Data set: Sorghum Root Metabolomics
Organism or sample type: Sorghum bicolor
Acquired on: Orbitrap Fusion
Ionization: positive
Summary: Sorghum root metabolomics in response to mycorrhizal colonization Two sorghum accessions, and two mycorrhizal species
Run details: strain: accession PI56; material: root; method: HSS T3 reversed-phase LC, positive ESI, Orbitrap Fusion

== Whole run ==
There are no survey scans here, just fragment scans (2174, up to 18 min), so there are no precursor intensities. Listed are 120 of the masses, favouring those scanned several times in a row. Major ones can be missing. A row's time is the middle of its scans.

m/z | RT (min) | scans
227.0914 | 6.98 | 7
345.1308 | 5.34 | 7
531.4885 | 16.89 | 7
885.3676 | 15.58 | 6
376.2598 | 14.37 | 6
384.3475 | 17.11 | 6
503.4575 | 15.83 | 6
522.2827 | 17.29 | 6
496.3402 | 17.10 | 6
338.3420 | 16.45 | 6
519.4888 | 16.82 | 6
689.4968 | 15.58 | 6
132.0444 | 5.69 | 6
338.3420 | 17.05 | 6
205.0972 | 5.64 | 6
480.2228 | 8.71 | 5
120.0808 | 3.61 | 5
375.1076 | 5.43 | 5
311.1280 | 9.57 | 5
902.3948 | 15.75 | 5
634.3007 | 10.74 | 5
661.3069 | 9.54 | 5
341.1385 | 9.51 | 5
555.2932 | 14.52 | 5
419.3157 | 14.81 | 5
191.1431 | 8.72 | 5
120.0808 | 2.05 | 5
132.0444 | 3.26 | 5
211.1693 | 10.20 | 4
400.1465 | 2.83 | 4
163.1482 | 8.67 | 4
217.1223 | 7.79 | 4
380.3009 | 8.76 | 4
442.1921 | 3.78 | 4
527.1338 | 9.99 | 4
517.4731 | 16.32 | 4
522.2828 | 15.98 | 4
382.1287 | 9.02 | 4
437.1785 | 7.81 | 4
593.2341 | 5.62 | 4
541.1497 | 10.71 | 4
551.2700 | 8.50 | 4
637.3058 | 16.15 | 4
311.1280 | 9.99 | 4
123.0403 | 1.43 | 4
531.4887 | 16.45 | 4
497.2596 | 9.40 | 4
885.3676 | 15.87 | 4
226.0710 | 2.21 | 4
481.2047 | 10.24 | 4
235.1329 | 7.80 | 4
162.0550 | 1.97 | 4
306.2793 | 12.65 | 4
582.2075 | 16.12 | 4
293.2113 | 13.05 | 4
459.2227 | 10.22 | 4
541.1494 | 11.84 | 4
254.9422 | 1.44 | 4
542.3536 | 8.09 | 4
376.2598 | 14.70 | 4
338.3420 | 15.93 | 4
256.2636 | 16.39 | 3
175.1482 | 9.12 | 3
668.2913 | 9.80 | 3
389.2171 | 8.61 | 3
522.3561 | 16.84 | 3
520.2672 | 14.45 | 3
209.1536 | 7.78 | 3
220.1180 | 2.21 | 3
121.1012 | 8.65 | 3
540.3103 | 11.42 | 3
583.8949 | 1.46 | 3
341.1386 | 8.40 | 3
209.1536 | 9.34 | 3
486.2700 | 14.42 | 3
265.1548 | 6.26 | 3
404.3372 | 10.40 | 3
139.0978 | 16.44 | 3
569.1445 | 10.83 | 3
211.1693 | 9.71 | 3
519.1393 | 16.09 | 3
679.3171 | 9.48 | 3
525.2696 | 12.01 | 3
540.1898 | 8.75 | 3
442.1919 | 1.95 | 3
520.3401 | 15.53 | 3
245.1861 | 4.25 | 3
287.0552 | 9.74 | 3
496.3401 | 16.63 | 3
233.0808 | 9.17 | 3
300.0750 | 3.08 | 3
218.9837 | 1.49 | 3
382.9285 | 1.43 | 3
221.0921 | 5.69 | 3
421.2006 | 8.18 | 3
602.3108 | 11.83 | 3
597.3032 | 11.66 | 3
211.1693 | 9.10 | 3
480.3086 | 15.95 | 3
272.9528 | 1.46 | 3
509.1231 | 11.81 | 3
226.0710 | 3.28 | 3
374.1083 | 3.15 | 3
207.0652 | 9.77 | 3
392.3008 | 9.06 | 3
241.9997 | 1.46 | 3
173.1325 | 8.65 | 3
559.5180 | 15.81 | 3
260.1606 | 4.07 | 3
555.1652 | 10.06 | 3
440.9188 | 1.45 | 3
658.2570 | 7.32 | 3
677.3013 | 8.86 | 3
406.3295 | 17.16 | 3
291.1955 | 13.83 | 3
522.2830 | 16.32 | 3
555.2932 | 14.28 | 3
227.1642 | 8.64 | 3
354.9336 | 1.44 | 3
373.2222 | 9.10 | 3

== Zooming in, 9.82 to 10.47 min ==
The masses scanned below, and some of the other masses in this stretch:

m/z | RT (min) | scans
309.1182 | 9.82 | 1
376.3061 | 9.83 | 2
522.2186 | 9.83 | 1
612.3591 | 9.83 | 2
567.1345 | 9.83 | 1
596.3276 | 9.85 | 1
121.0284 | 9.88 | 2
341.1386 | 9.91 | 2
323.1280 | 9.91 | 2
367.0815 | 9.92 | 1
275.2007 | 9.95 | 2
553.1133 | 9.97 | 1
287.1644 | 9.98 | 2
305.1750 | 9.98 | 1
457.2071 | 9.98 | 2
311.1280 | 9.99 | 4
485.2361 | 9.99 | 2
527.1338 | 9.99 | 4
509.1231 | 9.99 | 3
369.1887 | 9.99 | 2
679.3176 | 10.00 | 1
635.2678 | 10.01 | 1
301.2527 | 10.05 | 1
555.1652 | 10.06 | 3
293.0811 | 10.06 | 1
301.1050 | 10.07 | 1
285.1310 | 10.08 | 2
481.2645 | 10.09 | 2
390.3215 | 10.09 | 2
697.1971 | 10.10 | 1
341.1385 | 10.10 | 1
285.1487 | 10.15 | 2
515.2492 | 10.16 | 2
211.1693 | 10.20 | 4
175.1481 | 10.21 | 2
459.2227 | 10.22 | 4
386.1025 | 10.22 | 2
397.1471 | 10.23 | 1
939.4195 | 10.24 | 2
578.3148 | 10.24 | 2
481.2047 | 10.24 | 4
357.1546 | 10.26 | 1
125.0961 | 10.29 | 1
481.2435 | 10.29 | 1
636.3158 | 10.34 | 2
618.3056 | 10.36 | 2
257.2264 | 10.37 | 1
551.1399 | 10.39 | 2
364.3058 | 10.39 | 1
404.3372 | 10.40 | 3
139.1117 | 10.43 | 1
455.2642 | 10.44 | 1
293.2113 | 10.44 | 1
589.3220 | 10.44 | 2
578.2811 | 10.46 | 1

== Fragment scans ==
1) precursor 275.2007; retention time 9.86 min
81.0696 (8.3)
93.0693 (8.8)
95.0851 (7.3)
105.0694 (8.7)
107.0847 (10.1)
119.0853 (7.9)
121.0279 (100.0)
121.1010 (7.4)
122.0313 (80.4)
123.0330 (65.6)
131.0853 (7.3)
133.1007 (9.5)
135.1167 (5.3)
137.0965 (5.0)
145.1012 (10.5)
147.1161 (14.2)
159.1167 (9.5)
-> The ion is C18H27O2+. Some main peaks are unassigned, so the spectrum may be mixed.

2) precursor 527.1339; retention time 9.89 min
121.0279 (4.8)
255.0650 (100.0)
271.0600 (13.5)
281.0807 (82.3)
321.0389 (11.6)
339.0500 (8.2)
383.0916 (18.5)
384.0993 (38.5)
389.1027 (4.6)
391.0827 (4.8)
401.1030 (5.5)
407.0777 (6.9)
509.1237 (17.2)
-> Ion C30H23O9+, likely [M+H]+ of C30H22O9; structure open. Confidence 0.72.
Peak formulas, by exact mass:
- 121.0279 C7H5O2+
- 255.0650 C15H11O4+
- 271.0600 C15H11O5+
- 281.0807 C17H13O4+

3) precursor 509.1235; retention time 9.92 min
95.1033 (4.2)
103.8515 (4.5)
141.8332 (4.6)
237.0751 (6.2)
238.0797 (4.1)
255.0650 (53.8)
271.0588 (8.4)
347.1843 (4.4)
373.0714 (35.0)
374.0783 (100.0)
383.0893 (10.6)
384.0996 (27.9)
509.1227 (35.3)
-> Elutes with scan 2, and together they fit one molecule, C30H22O9, as [M+H]+ there and [M+H-H2O]+ here. So this ion is probably C30H21O8+.

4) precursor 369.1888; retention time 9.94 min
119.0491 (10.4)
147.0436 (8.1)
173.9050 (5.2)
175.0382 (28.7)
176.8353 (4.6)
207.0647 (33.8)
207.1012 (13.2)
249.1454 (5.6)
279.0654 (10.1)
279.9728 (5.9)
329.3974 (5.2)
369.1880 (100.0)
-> Formula: undetermined. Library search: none.

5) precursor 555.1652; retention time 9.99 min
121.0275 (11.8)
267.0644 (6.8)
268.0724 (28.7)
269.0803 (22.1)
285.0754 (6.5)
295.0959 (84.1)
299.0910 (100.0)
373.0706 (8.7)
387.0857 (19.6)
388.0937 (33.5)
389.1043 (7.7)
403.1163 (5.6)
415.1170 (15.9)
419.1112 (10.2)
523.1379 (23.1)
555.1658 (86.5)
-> Neutral losses: CH4O to 523.1379. Small ions: 121.0275 C7H5O2+. Formula: undetermined. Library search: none.

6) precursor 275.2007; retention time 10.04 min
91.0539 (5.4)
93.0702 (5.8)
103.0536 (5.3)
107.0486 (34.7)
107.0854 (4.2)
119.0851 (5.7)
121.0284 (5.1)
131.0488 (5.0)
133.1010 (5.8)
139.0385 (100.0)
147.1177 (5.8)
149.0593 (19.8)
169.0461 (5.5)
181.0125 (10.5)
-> Best ion formula, uncertain: C18H27O2+. Some main peaks are unassigned, so the spectrum may be mixed.

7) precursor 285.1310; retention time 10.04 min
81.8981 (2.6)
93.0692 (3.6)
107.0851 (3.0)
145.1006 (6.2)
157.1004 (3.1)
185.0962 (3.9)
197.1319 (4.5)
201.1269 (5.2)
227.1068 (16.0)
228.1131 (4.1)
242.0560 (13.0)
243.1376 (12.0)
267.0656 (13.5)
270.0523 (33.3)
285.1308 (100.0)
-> The ion is C12H22NaO6+. Another ion of the same compound would help confirm this.

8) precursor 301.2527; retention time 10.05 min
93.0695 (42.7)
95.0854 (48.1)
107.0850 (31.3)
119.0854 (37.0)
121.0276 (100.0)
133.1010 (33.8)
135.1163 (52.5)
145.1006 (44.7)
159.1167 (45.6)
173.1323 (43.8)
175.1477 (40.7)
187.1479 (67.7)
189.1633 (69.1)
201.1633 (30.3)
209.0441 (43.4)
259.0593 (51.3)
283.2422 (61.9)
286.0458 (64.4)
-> The ion is C21H33O+. Confidence 0.99.
Candidates for C21H32O [M+H]+, with the chance of each:
- Allylestrenol, C=CCC1(O)CCC2C3CCC4=CCCCC4C3CCC21C (23%)
- henicosa-6,9,12,15,18-pentaen-2-one, CCC=CCC=CCC=CCC=CCC=CCCCC(C)=O (13%)
- henicosa-3,6,8,12,15,18-hexaen-10-ol, CCC=CCC=CC=CC(O)CC=CCC=CCC=CCC (4%)
- none of these (60%)
Peak formulas, by exact mass:
- 93.0695 C7H9+
- 95.0854 C7H11+
- 107.0850 C8H11+ (loss of C13H22O)
- 119.0854 C9H11+ (loss of C12H22O)
- 133.1010 C10H13+ (loss of C11H20O)
- 135.1163 C10H15+ (loss of C11H18O)
- 145.1006 C11H13+ (loss of C10H20O)
- 159.1167 C12H15+ (loss of C9H18O)
- 173.1323 C13H17+ (loss of C8H16O)
- 175.1477 C13H19+ (loss of C8H14O)
- 187.1479 C14H19+ (loss of C7H14O)
- 189.1633 C14H21+ (loss of C7H12O)
- 201.1633 C15H21+ (loss of C6H12O)

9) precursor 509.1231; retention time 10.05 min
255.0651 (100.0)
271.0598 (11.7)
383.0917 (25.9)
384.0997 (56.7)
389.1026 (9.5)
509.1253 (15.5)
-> Appears at about the same time as scan 2, and together they fit one molecule, C30H22O9, as [M+H]+ there and [M+H-H2O]+ here. The ion is then C30H21O8+.
Peak formulas, by exact mass:
- 255.0651 C15H11O4+
- 271.0598 C15H11O5+
- 509.1253 precursor

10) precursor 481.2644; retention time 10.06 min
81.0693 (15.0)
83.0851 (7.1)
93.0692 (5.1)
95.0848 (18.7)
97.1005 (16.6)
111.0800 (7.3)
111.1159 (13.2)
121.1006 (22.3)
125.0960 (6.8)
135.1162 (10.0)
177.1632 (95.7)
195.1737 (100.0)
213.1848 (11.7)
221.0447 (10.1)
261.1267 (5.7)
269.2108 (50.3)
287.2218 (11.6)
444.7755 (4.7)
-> Ion C22H41O11+, likely [M+H]+ of C22H40O11; structure open. Confidence 0.88. Likely class: Fatty Acyls.
Peak formulas, by exact mass:
- 81.0693 C6H9+
- 83.0851 C6H11+
- 93.0692 C7H9+
- 95.0848 C7H11+
- 97.1005 C7H13+
- 111.0800 C7H11O+
- 111.1159 C8H15+
- 121.1006 C9H13+
- 125.0960 C8H13O+
- 135.1162 C10H15+
- 177.1632 C13H21+
- 195.1737 C13H23O+
- 213.1848 C13H25O2+
- 261.1267 C19H17O+
- 269.2108 C16H29O3+

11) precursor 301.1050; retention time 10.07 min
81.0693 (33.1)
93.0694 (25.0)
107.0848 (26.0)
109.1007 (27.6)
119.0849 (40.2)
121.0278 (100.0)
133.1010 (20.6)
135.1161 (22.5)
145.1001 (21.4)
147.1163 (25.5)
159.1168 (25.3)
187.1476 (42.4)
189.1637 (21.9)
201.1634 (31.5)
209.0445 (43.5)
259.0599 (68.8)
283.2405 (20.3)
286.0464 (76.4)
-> Small ions: 147.1163 C11H15+, 135.1161 C10H15+, 133.1010 C10H13+, 119.0849 C9H11+, 109.1007 C8H13+, 107.0848 C8H11+, 93.0694 C7H9+, 81.0693 C6H9+. Formula: undetermined. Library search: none.

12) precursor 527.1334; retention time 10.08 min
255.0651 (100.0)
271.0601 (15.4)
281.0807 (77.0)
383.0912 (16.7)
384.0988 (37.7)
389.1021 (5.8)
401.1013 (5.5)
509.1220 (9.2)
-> Ion C30H23O9+, likely [M+H]+ of C30H22O9; structure open. Confidence 0.73.
Peak formulas, by exact mass:
- 255.0651 C15H11O4+
- 271.0601 C15H11O5+
- 281.0807 C17H13O4+
- 384.0988 C24H16O5+•
- 401.1013 C24H17O6+ (loss of C6H6O3)
- 509.1220 C30H21O8+ (loss of H2O)

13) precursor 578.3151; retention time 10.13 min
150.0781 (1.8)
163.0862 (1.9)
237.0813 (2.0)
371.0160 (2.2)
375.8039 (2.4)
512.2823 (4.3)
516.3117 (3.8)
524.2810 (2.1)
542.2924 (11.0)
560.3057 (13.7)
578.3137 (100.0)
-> Neutral losses: 2 H2O to 542.2924, 3 H2O to 524.2810. Formula: undetermined. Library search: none.

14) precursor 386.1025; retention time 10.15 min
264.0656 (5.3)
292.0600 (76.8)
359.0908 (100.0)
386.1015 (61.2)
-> Neutral losses: HCN to 359.0908. Formula candidates: C20H17FNO6+ 0.15. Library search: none.

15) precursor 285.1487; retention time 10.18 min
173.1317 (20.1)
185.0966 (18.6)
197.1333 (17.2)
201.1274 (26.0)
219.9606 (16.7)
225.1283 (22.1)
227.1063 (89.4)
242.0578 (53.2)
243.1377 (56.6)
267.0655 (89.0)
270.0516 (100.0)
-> The ion is C18H21O3+. A better scan would help confirm this.

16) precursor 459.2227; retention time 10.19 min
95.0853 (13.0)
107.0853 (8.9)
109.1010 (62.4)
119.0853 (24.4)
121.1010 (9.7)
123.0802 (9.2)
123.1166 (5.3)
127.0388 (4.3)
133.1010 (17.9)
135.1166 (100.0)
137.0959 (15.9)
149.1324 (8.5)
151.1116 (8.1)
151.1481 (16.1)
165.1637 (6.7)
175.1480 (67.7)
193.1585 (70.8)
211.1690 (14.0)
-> Tentatively CC1=CC(=O)CC(C)(C)C1CCC(C)OC1OC(COC(=O)CC(=O)O)C(O)C(O)C1O or a related isomer (C22H34O10, [M+H]+). Confidence 0.69. Likely class: Fatty Acyls.
Peak formulas, by exact mass:
- 95.0853 C7H11+
- 107.0853 C8H11+
- 109.1010 C8H13+
- 119.0853 C9H11+
- 121.1010 C9H13+
- 123.0802 C8H11O+
- 123.1166 C9H15+
- 127.0388 C6H7O3+
- 133.1010 C10H13+
- 135.1166 C10H15+
- 137.0959 C9H13O+
- 149.1324 C11H17+
- 151.1116 C10H15O+
- 151.1481 C11H19+
- 165.1637 C12H21+
- 175.1480 C13H19+
- 193.1585 C13H21O+
- 211.1690 C13H23O2+

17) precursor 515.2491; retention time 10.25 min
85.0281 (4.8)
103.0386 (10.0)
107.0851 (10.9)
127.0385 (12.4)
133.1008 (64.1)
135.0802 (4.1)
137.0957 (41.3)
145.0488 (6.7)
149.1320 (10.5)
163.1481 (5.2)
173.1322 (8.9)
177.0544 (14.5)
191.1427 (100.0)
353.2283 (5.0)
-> Ion C25H39O11+, likely [M+H]+ of C25H38O11; structure open. Confidence 0.86.
Candidates for C25H38O11 [M+H]+, with the chance of each:
- CC1=CC(=O)CC(C)(C)C1C=CC(C)OC1OC(COC(=O)CC(C)(O)CC(=O)O)C(O)C(O)C1O (in silico) (9%)
- CC1=CC(=O)CC(C)(C)C1C=CC(C)OC1OC(CO)C(O)C(OC(=O)CC(C)(O)CC(=O)O)C1O (in silico) (7%)
- none of these (84%)
Peak formulas, by exact mass:
- 85.0281 C4H5O2+
- 103.0386 C4H7O3+
- 107.0851 C8H11+
- 127.0385 C6H7O3+
- 133.1008 C10H13+
- 135.0802 C9H11O+
- 137.0957 C9H13O+
- 145.0488 C6H9O4+
- 149.1320 C11H17+
- 163.1481 C12H19+
- 173.1322 C13H17+
- 177.0544 C10H9O3+
- 191.1427 C13H19O+

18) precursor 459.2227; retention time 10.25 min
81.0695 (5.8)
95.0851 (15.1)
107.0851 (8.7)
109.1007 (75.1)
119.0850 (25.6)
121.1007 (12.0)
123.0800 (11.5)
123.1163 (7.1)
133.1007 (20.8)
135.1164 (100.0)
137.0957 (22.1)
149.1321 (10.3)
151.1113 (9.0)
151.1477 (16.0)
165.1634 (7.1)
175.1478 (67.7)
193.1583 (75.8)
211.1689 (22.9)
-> Tentatively CC1=CC(=O)CC(C)(C)C1CCC(C)OC1OC(COC(=O)CC(=O)O)C(O)C(O)C1O or a related isomer (C22H34O10, [M+H]+). Confidence 0.69.
Peak formulas, by exact mass:
- 81.0695 C6H9+
- 95.0851 C7H11+
- 107.0851 C8H11+
- 109.1007 C8H13+
- 119.0850 C9H11+
- 121.1007 C9H13+
- 123.0800 C8H11O+
- 123.1163 C9H15+
- 133.1007 C10H13+
- 135.1164 C10H15+
- 137.0957 C9H13O+
- 149.1321 C11H17+
- 151.1113 C10H15O+
- 151.1477 C11H19+
- 165.1634 C12H21+
- 175.1478 C13H19+
- 193.1583 C13H21O+
- 211.1689 C13H23O2+

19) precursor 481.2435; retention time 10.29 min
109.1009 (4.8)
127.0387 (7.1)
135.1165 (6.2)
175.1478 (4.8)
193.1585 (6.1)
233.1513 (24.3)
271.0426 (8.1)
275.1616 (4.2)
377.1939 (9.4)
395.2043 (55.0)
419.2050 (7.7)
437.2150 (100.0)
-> Small ions: 135.1165 C10H15+, 127.0387 C6H7O3+. Formula: undetermined. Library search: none.

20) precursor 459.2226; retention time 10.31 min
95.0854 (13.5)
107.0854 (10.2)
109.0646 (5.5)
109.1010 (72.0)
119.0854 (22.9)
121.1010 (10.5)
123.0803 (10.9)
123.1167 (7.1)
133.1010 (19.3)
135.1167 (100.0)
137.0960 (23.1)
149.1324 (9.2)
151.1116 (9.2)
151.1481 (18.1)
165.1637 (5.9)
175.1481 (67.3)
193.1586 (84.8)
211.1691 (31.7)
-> Tentatively CC1=CC(=O)CC(C)(C)C1CCC(C)OC1OC(COC(=O)CC(=O)O)C(O)C(O)C1O or a related isomer (C22H34O10, [M+H]+). Confidence 0.69.
Peak formulas, by exact mass:
- 95.0854 C7H11+
- 107.0854 C8H11+
- 109.0646 C7H9O+
- 109.1010 C8H13+
- 119.0854 C9H11+
- 121.1010 C9H13+
- 123.0803 C8H11O+
- 123.1167 C9H15+
- 133.1010 C10H13+
- 135.1167 C10H15+
- 137.0960 C9H13O+
- 149.1324 C11H17+
- 151.1116 C10H15O+
- 151.1481 C11H19+
- 165.1637 C12H21+
- 175.1481 C13H19+
- 193.1586 C13H21O+
- 211.1691 C13H23O2+

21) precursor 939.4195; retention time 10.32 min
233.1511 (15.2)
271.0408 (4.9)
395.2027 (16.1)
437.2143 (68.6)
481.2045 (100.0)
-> Comes out with scan 16, and the two masses fit one molecule, C22H34O10, as [M+H]+ there and [2M+Na]+ here. So this ion is probably C44H68NaO20+.
Peak formulas, by exact mass:
- 233.1511 C13H22NaO2+
- 271.0408 C9H12NaO8+
- 395.2027 C19H32NaO7+
- 437.2143 C23H33O8+
- 481.2045 C24H33O10+

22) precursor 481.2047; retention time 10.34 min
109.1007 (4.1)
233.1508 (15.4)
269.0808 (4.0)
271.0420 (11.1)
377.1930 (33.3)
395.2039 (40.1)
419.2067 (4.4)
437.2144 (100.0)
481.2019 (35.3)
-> Comes out with scan 16, and the two masses fit one molecule, C22H34O10, as [M+H]+ there and [M+Na]+ here. So this ion is probably C22H34NaO10+.

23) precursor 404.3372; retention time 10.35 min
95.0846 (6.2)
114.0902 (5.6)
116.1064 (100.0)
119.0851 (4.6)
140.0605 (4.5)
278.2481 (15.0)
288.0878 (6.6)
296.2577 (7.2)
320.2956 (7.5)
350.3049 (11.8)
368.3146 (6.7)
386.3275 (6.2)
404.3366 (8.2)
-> Ion C22H46NO5+, likely [M+H]+ of C22H45NO5; structure open. Confidence 0.80.
Peak formulas, by exact mass:
- 95.0846 C7H11+
- 114.0902 C6H12NO+
- 116.1064 C6H14NO+
- 119.0851 C9H11+
- 350.3049 C22H40NO2+ (loss of 3 H2O)
- 368.3146 C22H42NO3+ (loss of 2 H2O)
- 404.3366 precursor

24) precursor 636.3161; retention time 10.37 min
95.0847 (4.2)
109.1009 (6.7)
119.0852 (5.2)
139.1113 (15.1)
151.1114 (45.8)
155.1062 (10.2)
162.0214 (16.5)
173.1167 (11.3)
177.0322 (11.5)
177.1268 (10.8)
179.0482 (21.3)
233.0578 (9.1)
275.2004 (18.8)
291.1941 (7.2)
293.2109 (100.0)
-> Ion C28H50N3O11S+, likely [M+H]+ of C28H49N3O11S; structure open. Confidence 0.86.
Peak formulas, by exact mass:
- 95.0847 C7H11+
- 109.1009 C8H13+
- 119.0852 C9H11+
- 139.1113 C9H15O+
- 151.1114 C10H15O+
- 155.1062 C9H15O2+
- 162.0214 C5H8NO3S+
- 173.1167 C9H17O3+
- 177.1268 C12H17O+
- 233.0578 C8H13N2O4S+
- 275.2004 C18H27O2+
- 291.1941 C18H27O3+
- 293.2109 C18H29O3+

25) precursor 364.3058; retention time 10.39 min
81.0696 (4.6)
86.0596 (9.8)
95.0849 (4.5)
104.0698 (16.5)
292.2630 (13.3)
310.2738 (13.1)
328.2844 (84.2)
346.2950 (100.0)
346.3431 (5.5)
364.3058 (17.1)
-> Ion C19H42NO5+, likely [M+H]+ of C19H41NO5; structure open. Confidence 0.97.
Candidates for C19H41NO5 [M+H]+, with the chance of each:
- 1-amino-11,15-dimethylheptadeca-2,4,5,13,14-pentol, CCC(C)C(O)C(O)CC(C)CCCCCC(O)C(O)CC(O)CN (13%)
- none of these (87%)
Peak formulas, by exact mass:
- 81.0696 C6H9+
- 86.0596 C4H8NO+
- 95.0849 C7H11+
- 104.0698 C4H10NO2+
- 292.2630 C19H34NO+
- 310.2738 C19H36NO2+ (loss of 3 H2O)
- 328.2844 C19H38NO3+ (loss of 2 H2O)
- 364.3058 precursor

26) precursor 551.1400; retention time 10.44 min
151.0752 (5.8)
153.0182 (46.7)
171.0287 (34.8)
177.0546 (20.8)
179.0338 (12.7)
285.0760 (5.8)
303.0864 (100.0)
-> Ion C25H27O14+, likely [M+H]+ of C25H26O14; structure open. Confidence 0.99. Likely class: Flavonoids.
Candidates for C25H26O14 [M+H]+, with the chance of each:
- COc1ccc(C2CC(=O)c3c(O)cc(OC4OC(COC(=O)CC(=O)O)C(O)C(O)C4O)cc3O2)cc1O (in silico) (19%)
- none of these (81%)
Peak formulas, by exact mass:
- 151.0752 C9H11O2+
- 153.0182 C7H5O4+
- 171.0287 C7H7O5+
- 177.0546 C10H9O3+
- 179.0338 C9H7O4+

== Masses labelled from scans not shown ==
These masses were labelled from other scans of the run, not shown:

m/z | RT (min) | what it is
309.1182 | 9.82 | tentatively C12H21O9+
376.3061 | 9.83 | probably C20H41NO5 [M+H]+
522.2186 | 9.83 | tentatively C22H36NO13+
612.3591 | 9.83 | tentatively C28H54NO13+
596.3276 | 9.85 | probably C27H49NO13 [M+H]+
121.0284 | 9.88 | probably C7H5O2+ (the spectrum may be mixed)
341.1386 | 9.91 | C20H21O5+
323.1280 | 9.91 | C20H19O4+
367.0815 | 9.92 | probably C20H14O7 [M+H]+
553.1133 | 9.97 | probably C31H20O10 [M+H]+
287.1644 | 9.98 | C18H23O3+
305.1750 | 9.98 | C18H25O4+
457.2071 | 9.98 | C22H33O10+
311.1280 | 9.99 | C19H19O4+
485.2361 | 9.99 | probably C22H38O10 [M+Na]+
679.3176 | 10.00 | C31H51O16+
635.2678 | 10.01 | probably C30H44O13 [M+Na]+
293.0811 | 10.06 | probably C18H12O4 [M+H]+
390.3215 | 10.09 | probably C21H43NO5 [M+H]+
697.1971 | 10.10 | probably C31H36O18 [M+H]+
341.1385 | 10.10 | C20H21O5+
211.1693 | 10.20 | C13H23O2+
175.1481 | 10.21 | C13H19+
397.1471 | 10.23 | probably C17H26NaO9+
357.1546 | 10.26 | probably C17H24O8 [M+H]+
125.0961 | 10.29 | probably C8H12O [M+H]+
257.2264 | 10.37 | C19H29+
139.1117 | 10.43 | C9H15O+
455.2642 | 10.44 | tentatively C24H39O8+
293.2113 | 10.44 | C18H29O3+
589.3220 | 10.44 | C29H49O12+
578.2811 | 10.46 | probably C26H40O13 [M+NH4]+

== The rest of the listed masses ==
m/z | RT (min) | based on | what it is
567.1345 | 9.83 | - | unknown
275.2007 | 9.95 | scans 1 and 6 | probably C18H27O2+ (the spectrum may be mixed)
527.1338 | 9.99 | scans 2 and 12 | probably C30H22O9 [M+H]+
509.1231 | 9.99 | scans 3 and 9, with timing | probably [M+H-H2O]+ of the molecule that gives 527.1338 (C30H22O9)
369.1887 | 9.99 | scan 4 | unknown
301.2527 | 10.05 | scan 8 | C21H33O+
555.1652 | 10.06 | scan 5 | unknown
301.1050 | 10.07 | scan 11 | unknown
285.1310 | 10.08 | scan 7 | probably C12H22NaO6+
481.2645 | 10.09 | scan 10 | probably C22H40O11 [M+H]+
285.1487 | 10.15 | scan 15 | probably C18H21O3+
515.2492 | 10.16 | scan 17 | probably C25H38O11 [M+H]+
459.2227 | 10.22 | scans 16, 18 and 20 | tentatively CC1=CC(=O)CC(C)(C)C1CCC(C)OC1OC(COC(=O)CC(=O)O)C(O)C(O)C1O or an isomer, C22H34O10 [M+H]+
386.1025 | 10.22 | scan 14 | unknown
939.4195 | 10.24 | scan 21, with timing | probably [2M+Na]+ of the molecule that gives 459.2227 (C22H34O10)
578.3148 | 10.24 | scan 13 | unknown
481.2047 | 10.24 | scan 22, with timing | probably [M+Na]+ of the molecule that gives 459.2227 (C22H34O10)
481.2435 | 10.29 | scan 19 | unknown
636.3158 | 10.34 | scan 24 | probably C28H49N3O11S [M+H]+
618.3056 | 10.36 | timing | probably [M+H-H2O]+ of the molecule that gives 636.3158 (C28H49N3O11S)
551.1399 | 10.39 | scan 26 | probably C25H26O14 [M+H]+
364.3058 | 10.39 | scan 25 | probably C19H41NO5 [M+H]+
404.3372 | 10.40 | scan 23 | probably C22H45NO5 [M+H]+

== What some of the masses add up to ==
- At 9.99 min, 2 masses probably come from one molecule, C30H22O9: 527.1338 [M+H]+ and 509.1231 [M+H-H2O]+.
- At 10.22 min, 3 masses probably come from one molecule, tentatively CC1=CC(=O)CC(C)(C)C1CCC(C)OC1OC(COC(=O)CC(=O)O)C(O)C(O)C1O or an isomer (C22H34O10): 459.2227 [M+H]+, 481.2047 [M+Na]+ and 939.4195 [2M+Na]+.
- At 10.34 min, 2 masses probably come from one molecule, C28H49N3O11S: 636.3158 [M+H]+ and 618.3056 [M+H-H2O]+.